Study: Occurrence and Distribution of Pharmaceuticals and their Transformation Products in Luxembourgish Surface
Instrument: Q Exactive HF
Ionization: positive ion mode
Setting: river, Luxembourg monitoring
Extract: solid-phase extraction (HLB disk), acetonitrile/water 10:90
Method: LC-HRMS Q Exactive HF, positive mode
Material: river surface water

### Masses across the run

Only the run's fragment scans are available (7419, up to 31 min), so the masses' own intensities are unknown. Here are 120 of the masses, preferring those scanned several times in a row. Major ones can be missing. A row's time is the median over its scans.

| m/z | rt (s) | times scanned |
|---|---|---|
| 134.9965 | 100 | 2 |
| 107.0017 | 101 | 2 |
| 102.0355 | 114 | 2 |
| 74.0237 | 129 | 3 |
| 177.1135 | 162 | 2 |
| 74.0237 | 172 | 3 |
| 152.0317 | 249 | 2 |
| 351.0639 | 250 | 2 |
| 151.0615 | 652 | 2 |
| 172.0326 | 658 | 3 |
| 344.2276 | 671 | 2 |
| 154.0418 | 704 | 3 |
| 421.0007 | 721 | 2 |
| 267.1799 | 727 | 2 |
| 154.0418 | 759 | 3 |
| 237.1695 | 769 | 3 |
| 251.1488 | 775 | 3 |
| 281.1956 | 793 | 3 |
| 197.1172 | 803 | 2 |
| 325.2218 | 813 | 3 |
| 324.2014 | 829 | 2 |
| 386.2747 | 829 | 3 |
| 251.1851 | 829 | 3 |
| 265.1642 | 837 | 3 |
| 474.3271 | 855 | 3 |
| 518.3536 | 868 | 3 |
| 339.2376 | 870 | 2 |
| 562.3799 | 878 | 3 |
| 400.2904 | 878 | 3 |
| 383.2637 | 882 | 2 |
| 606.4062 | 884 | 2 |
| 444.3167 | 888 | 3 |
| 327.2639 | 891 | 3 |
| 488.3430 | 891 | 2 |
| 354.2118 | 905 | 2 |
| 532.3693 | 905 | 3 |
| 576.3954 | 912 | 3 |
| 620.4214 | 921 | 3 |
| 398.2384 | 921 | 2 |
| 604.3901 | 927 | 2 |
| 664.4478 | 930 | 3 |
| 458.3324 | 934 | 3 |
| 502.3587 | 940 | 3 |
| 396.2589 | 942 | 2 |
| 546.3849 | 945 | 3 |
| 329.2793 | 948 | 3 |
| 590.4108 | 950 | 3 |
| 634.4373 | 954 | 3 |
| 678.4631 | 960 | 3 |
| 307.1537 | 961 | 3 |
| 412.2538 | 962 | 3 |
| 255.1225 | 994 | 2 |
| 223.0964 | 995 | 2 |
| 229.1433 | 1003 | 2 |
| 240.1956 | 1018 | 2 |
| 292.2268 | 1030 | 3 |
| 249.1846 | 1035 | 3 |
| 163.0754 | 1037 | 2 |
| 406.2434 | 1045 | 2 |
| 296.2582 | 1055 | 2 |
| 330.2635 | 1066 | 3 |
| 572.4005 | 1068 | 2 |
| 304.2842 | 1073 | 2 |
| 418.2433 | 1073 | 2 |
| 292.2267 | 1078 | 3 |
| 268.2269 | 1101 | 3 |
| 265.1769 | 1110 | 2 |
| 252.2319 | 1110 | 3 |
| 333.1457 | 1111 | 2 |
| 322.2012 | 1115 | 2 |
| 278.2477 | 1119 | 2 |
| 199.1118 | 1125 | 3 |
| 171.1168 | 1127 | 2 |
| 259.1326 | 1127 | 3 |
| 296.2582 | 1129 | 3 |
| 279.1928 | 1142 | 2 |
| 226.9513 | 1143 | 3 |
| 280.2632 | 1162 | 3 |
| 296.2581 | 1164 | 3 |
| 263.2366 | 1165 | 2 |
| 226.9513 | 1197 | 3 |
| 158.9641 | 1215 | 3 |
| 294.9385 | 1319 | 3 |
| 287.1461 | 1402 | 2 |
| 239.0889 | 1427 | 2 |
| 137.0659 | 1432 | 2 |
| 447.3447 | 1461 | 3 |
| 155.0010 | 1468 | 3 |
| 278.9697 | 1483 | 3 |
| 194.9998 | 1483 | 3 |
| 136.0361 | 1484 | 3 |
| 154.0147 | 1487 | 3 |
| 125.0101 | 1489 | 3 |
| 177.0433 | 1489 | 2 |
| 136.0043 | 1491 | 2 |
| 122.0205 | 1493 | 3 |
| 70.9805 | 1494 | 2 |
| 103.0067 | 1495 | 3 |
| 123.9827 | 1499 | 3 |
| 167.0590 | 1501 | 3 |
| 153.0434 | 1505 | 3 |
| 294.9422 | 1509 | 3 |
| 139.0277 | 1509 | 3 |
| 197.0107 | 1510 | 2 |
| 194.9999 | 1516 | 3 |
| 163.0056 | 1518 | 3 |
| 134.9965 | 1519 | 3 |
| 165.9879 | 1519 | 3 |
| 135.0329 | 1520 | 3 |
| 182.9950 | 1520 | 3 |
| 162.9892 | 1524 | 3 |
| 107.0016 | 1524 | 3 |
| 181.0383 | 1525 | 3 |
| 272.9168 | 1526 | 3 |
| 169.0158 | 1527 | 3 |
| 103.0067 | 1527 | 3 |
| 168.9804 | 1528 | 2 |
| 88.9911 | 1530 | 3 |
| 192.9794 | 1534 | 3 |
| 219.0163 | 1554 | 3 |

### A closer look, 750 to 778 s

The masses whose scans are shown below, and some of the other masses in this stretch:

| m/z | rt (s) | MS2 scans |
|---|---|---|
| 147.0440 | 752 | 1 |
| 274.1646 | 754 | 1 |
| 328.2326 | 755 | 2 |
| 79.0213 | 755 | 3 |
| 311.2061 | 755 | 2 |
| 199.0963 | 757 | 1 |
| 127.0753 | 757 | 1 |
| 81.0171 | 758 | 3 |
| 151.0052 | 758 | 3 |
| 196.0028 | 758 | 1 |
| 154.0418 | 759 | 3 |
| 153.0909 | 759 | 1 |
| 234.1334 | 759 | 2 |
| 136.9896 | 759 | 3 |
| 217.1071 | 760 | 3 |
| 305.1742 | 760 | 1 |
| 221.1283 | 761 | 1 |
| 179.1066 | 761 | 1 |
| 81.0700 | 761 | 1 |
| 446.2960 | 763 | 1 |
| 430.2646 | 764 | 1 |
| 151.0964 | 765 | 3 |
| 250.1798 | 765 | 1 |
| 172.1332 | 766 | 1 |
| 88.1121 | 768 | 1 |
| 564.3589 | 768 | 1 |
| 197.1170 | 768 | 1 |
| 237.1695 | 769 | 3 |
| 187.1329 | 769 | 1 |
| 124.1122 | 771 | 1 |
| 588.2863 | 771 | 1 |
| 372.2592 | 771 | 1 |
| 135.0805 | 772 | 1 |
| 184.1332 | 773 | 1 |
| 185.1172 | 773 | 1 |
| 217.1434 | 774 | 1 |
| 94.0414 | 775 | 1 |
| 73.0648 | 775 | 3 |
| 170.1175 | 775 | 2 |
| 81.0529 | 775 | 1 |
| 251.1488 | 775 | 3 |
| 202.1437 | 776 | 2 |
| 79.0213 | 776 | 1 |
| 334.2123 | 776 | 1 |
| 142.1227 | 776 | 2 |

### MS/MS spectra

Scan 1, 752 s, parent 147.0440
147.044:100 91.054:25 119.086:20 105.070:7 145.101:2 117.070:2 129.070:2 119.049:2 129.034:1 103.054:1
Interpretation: The ion is C9H7O2+.

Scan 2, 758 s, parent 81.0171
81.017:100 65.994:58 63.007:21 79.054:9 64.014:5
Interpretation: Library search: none. Formula: undetermined. Neutral losses: H2O to 63.007.

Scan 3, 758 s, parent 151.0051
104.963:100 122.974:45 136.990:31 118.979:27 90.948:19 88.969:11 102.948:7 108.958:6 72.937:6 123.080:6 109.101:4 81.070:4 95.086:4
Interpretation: Reads as inorganic or metal-containing ion. Confidence 0.80.

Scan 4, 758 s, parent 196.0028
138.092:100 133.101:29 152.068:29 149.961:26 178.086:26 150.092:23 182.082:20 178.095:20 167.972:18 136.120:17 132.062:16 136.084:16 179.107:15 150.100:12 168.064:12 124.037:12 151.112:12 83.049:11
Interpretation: Likely iron adduct ion: FeC4H12O5+. This scan alone may not settle the call. Confidence 0.95.

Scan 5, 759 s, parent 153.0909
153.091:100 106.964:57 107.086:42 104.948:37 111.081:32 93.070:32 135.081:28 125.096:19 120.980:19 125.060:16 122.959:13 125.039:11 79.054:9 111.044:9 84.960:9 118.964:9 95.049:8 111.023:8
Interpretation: The ion is C9H13O2+. Confidence 0.96.
Peaks:
  153.091 = precursor
  135.081 = C9H11O+ (H2O lost)
  125.096 = C8H13O+ (CO lost)
  125.060 = C7H9O2+ (C2H4 lost)
  111.081 = C7H11O+ (C2H2O lost)
  111.044 = C6H7O2+ (C3H6 lost)
  107.086 = C8H11+ (CH2O2 lost)
  95.049 = C6H7O+ (C3H6O lost)
  93.070 = C7H9+ (C2H4O2 lost)
  79.054 = C6H7+ (C3H6O2 lost)

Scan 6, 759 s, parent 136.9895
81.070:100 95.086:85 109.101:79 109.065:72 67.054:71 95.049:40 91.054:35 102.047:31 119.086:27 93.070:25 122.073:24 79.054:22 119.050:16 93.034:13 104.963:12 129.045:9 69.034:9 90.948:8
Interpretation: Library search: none. Formula: undetermined. Neutral losses: CH4O to 104.963.

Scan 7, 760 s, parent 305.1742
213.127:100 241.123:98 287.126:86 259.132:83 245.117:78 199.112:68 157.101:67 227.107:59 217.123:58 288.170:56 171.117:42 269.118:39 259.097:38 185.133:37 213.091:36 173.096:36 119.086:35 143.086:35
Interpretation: Ion formula probably C18H25O4+. Confidence 0.61.
Peaks:
  259.132 = C16H19O3+ (C2H6O lost)
  245.117 = C15H17O3+ (C3H8O lost)
  241.123 = C16H17O2+
  227.107 = C15H15O2+
  217.123 = C14H17O2+ (C4H8O2 lost)
  213.127 = C15H17O+ (C3H8O3 lost)
  199.112 = C14H15O+ (C4H10O3 lost)
  185.133 = C14H17+ (C4H8O4 lost)
  173.096 = C12H13O+ (C6H12O3 lost)
  171.117 = C13H15+ (C5H10O4 lost)
  157.101 = C12H13+ (C6H12O4 lost)
  143.086 = C11H11+ (C7H14O4 lost)
  119.086 = C9H11+ (C9H14O4 lost)

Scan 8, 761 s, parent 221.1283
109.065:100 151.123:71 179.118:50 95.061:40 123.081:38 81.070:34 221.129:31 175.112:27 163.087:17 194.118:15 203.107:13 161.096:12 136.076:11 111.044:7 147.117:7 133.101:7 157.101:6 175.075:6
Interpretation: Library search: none. Ranked ion formulas (unconfirmed): C12H17N2O2+ 0.47. Neutral losses: HCN to 194.118, C2H2O to 179.118. By mass alone: 157.101 C12H13+, 151.123 C9H15N2+, 147.117 C11H15+, 133.101 C10H13+, 95.061 C5H7N2+, 81.070 C6H9+.

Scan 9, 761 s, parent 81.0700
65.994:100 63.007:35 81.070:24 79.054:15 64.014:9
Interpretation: The ion is C6H9+. Possibly formed in the source.

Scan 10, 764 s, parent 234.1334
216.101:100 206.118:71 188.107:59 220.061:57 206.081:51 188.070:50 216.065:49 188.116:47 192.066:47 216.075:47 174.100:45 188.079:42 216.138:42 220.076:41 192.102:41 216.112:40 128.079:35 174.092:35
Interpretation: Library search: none. Formula: undetermined.

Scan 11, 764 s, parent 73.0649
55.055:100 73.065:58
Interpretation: C4H9O+; most likely C4H8O as [M+H]+. No structure assigned. Confidence 0.95. Class: Organooxygen compounds.
Peaks:
  73.065 = precursor
  55.055 = C4H7+ (H2O lost)
Structure candidates for C4H8O [M+H]+, most likely first:
  0.47 Butanone, CCC(C)=O
  0.11 2-methylpropanal, CC(C)C=O
  0.42 other

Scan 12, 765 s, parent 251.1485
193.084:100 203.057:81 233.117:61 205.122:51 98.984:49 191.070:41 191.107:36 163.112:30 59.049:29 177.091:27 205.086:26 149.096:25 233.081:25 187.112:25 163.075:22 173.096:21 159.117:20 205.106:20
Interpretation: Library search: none. Formula: undetermined. Neutral losses: C2H6O to 205.106. By mass alone: 159.117 C12H15+, 59.049 C3H7O+.

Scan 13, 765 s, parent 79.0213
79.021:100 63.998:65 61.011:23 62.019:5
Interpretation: C2H6OS, seen as [M+H]+; assigned to Dimethyl sulfoxide, C[S+](C)[O-]. Confidence 0.90.
Peaks:
  79.021 = precursor
  61.011 = C2H5S+ (H2O lost)
Structure candidates for C2H6OS [M+H]+, most likely first:
  0.90 Dimethyl sulfoxide, C[S+](C)[O-]
  0.10 other

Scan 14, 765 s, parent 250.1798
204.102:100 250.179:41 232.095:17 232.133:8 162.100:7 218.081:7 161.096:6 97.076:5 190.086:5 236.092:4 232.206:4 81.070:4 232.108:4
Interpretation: Ion formula probably C15H24NO2+.

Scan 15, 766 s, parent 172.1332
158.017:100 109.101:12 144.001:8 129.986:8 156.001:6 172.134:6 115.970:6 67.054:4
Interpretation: The ion is C9H18NO2+.

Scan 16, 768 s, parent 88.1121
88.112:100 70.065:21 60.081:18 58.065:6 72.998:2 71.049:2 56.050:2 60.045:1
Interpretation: C5H14N+; most likely C5H13N as [M+H]+. No structure assigned.

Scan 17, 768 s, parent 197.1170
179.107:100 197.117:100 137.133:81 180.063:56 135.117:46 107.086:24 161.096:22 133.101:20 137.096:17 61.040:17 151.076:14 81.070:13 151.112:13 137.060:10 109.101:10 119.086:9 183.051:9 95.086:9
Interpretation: Likely Loliolide, CC1(C)CC(O)CC2(C)OC(=O)C=C12 (C11H16O3, [M+H]+). Confidence 0.79. Class: Benzofurans.
Peaks:
  197.117 = precursor
  179.107 = C11H15O2+ (H2O lost)
  161.096 = C11H13O+ (2 H2O lost)
  151.112 = C10H15O+ (CH2O2 lost)
  151.076 = C9H11O2+ (C2H6O lost)
  137.096 = C9H13O+ (C2H4O2 lost)
  137.060 = C8H9O2+ (C3H8O lost)
  135.117 = C10H15+ (CH2O3 lost)
  133.101 = C10H13+ (CH2O2 + H2O lost)
  119.086 = C9H11+ (C2H6O3 lost)
  109.101 = C8H13+ (C3H4O3 lost)
  107.086 = C8H11+ (C3H6O3 lost)
  95.086 = C7H11+ (C4H6O3 lost)
  81.070 = C6H9+ (C5H8O3 lost)
Structure candidates for C11H16O3 [M+H]+, most likely first:
  0.79 Loliolide, CC1(C)CC(O)CC2(C)OC(=O)C=C12
  0.21 other

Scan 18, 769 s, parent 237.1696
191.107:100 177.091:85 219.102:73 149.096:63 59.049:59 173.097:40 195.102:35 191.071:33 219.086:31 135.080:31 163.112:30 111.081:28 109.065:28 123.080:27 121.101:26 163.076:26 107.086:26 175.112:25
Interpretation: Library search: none. Formula: undetermined. By mass alone: 59.049 C3H7O+.

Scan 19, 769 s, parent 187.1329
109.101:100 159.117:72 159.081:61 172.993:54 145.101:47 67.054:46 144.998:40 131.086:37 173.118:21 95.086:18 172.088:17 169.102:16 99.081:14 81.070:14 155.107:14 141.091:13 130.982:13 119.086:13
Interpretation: C10H19O3+; most likely C10H18O3 as [M+H]+. No structure assigned.

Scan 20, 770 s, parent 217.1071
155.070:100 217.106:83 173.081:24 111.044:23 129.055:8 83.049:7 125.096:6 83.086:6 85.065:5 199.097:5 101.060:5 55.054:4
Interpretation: Tentatively Lactone G (AA-DEG), O=C1CCCCC(=O)OCCOCCO1 or a related isomer (C10H16O5, [M+H]+). Confidence 0.60.
Peaks:
  217.106 = precursor
  199.097 = C10H15O4+ (H2O lost)
  173.081 = C8H13O4+ (C2H4O lost)
  155.070 = C8H11O3+ (C2H6O2 lost)
  129.055 = C6H9O3+ (C4H8O2 lost)
  125.096 = C8H13O+ (C2H4O4 lost)
  111.044 = C6H7O2+ (C4H10O3 lost)
  101.060 = C5H9O2+ (C5H8O3 lost)
  85.065 = C5H9O+ (C5H8O4 lost)
  83.086 = C6H11+ (C4H6O5 lost)
  83.049 = C5H7O+ (C5H10O4 lost)
  55.054 = C4H7+ (C6H10O5 lost)
Structure candidates for C10H16O5 [M+H]+, most likely first:
  0.46 Lactone G (AA-DEG), O=C1CCCCC(=O)OCCOCCO1
  0.54 other

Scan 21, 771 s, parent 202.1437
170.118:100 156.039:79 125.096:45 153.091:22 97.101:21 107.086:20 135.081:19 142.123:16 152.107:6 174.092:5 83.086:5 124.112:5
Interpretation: Ion formula probably C10H20NO3+. Confidence 0.75.
Peaks:
  170.118 = C9H16NO2+ (CH4O lost)
  153.091 = C9H13O2+
  152.107 = C9H14NO+
  142.123 = C8H16NO+ (C2H4O2 lost)
  135.081 = C9H11O+
  125.096 = C8H13O+ (C2H7NO2 lost)
  124.112 = C8H14N+ (C2H6O3 lost)
  107.086 = C8H11+
  97.101 = C7H13+ (C3H7NO3 lost)
  83.086 = C6H11+ (C4H9NO3 lost)

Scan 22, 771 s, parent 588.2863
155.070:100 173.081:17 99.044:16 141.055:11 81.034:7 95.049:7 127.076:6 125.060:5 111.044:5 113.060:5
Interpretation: Ion formula probably C24H46NO15+. Confidence 0.67.
Peaks:
  173.081 = C8H13O4+
  155.070 = C8H11O3+
  141.055 = C7H9O3+
  127.076 = C7H11O2+
  125.060 = C7H9O2+
  113.060 = C6H9O2+
  111.044 = C6H7O2+
  99.044 = C5H7O2+
  95.049 = C6H7O+
  81.034 = C5H5O+

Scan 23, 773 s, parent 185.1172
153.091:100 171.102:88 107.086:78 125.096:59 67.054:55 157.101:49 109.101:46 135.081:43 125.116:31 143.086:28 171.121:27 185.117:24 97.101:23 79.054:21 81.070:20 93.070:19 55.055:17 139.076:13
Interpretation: C10H17O3+; most likely C10H16O3 as [M+H]+. No structure assigned. Confidence 0.85.
Peaks:
  185.117 = precursor
  171.102 = C9H15O3+ (CH2 lost)
  153.091 = C9H13O2+ (CH4O lost)
  139.076 = C8H11O2+ (C2H6O lost)
  135.081 = C9H11O+
  125.096 = C8H13O+ (C2H4O2 lost)
  109.101 = C8H13+ (C2H4O3 lost)
  107.086 = C8H11+ (C2H6O3 lost)
  97.101 = C7H13+ (C3H4O3 lost)
  93.070 = C7H9+ (C3H8O3 lost)
  81.070 = C6H9+ (C4H8O3 lost)
  79.054 = C6H7+ (C4H10O3 lost)
  67.054 = C5H7+ (C5H10O3 lost)
  55.055 = C4H7+ (C6H10O3 lost)

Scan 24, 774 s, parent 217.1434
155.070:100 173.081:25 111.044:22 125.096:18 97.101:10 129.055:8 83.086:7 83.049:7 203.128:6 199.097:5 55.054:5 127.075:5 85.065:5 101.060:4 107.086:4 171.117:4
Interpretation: C11H21O4+; most likely C11H20O4 as [M+H]+. No structure assigned. Confidence 0.80.
Peaks:
  203.128 = C10H19O4+ (CH2 lost)
  173.081 = C8H13O4+ (C3H8 lost)
  155.070 = C8H11O3+
  129.055 = C6H9O3+ (C5H12O lost)
  127.075 = C7H11O2+ (C4H10O2 lost)
  125.096 = C8H13O+ (C3H8O3 lost)
  111.044 = C6H7O2+
  107.086 = C8H11+
  101.060 = C5H9O2+ (C6H12O2 lost)
  97.101 = C7H13+ (C4H8O4 lost)
  85.065 = C5H9O+ (C6H12O3 lost)
  83.086 = C6H11+ (C5H10O4 lost)
  83.049 = C5H7O+ (C6H14O3 lost)
  55.054 = C4H7+ (C7H14O4 lost)

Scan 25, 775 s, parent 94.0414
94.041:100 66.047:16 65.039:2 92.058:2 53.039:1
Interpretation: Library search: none. Formula: undetermined. Neutral losses: CO to 66.047. By mass alone: 65.039 C5H5+.

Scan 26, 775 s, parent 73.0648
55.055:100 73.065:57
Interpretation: C4H9O+; most likely C4H8O as [M+H]+. No structure assigned. Confidence 0.95. Class: Organooxygen compounds.
Peaks:
  73.065 = precursor
  55.055 = C4H7+ (H2O lost)
Structure candidates for C4H8O [M+H]+, most likely first:
  0.47 Butanone, CCC(C)=O
  0.11 2-methylpropanal, CC(C)C=O
  0.42 other

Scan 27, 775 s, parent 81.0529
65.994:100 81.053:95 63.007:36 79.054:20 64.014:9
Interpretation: Ion formula probably C5H6N+. What was isolated is the M+1 isotope of that ion.

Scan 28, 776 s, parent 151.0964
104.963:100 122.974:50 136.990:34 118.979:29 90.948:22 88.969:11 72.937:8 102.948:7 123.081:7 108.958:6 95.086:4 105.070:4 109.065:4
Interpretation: C6H15O4+; most likely C6H14O4 as [M+H]+. No structure assigned. Much of the strong signal is not assigned to this ion.

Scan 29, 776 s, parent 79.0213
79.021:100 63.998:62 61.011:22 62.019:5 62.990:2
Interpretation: C2H6OS, seen as [M+H]+; assigned to Dimethyl sulfoxide, C[S+](C)[O-]. Confidence 0.90.
Peaks:
  79.021 = precursor
  62.990 = CH3OS+ (CH4 lost)
  61.011 = C2H5S+ (H2O lost)
Structure candidates for C2H6OS [M+H]+, most likely first:
  0.90 Dimethyl sulfoxide, C[S+](C)[O-]
  0.10 other

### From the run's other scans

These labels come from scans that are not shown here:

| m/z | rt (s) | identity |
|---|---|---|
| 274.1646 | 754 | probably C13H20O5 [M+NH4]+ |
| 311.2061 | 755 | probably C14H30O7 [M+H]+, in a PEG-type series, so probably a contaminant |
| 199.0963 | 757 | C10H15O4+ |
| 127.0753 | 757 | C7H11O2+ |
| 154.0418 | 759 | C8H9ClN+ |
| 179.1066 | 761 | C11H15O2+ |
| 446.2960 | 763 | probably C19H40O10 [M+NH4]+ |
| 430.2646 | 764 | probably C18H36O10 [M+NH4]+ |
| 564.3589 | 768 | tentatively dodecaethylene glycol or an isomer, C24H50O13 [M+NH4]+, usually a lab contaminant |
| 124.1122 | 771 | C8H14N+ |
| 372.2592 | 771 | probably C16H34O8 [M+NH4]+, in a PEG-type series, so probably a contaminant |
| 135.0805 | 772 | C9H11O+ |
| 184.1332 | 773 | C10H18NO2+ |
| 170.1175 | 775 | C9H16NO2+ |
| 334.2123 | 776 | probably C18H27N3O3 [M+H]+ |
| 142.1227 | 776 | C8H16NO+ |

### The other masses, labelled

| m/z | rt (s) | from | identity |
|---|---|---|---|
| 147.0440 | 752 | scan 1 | probably C9H7O2+ |
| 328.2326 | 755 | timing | probably [M+NH4]+ of the molecule that gives 311.2061 (C14H30O7), in a PEG-type series, so probably a contaminant |
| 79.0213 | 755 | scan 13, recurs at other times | Dimethyl sulfoxide, C2H6OS [M+H]+, usually a lab contaminant (perhaps background, or a peak's tail) |
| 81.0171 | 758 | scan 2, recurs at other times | unknown (perhaps background, or a peak's tail) |
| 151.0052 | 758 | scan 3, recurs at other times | probably an inorganic or metal-containing ion (perhaps background, or a peak's tail) |
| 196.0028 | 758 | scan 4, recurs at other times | probably an iron adduct ion (perhaps background, or a peak's tail) |
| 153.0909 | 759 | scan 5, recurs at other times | C9H13O2+ (perhaps background, or a peak's tail) |
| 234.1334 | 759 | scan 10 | unknown |
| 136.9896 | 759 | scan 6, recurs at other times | unknown (perhaps background, or a peak's tail) |
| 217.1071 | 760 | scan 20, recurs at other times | tentatively Lactone G (AA-DEG) or an isomer, C10H16O5 [M+H]+, usually a lab contaminant (perhaps background, or a peak's tail) |
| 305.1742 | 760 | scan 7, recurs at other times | tentatively C18H25O4+ (perhaps background, or a peak's tail) |
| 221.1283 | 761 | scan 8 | unknown |
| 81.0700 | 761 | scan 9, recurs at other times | probably C6H9+ (perhaps background, or a peak's tail) |
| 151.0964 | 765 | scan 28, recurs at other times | probably C6H14O4 [M+H]+ (the spectrum may be mixed) (perhaps background, or a peak's tail) |
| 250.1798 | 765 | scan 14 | tentatively C15H24NO2+ |
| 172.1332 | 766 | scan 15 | probably C9H18NO2+ |
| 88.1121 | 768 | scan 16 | probably C5H13N [M+H]+ |
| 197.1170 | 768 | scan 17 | likely Loliolide, C11H16O3 [M+H]+ |
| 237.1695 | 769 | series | likely an ethoxylated polymer, one of a series with steps of C2H4O |
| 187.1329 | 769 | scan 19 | probably C10H18O3 [M+H]+ |
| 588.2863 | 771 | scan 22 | tentatively C24H46NO15+ |
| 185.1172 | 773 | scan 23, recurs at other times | probably C10H16O3 [M+H]+ (perhaps background, or a peak's tail) |
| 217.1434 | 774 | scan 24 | probably C11H20O4 [M+H]+ |
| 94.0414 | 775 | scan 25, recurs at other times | unknown (perhaps background, or a peak's tail) |
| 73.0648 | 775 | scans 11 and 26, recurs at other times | probably C4H8O [M+H]+ (perhaps background, or a peak's tail) |
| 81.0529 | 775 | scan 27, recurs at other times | perhaps an isotope peak of C5H6N+ (perhaps background, or a peak's tail) |
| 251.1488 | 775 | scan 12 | unknown |
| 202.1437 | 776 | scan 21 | tentatively C10H20NO3+ |
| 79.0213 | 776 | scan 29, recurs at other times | Dimethyl sulfoxide, C2H6OS [M+H]+, usually a lab contaminant (perhaps background, or a peak's tail) |

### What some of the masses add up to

- At 755 s, 2 masses probably come from one molecule, C14H30O7, in a PEG-type series, so probably a contaminant: 311.2061 [M+H]+ and 328.2326 [M+NH4]+.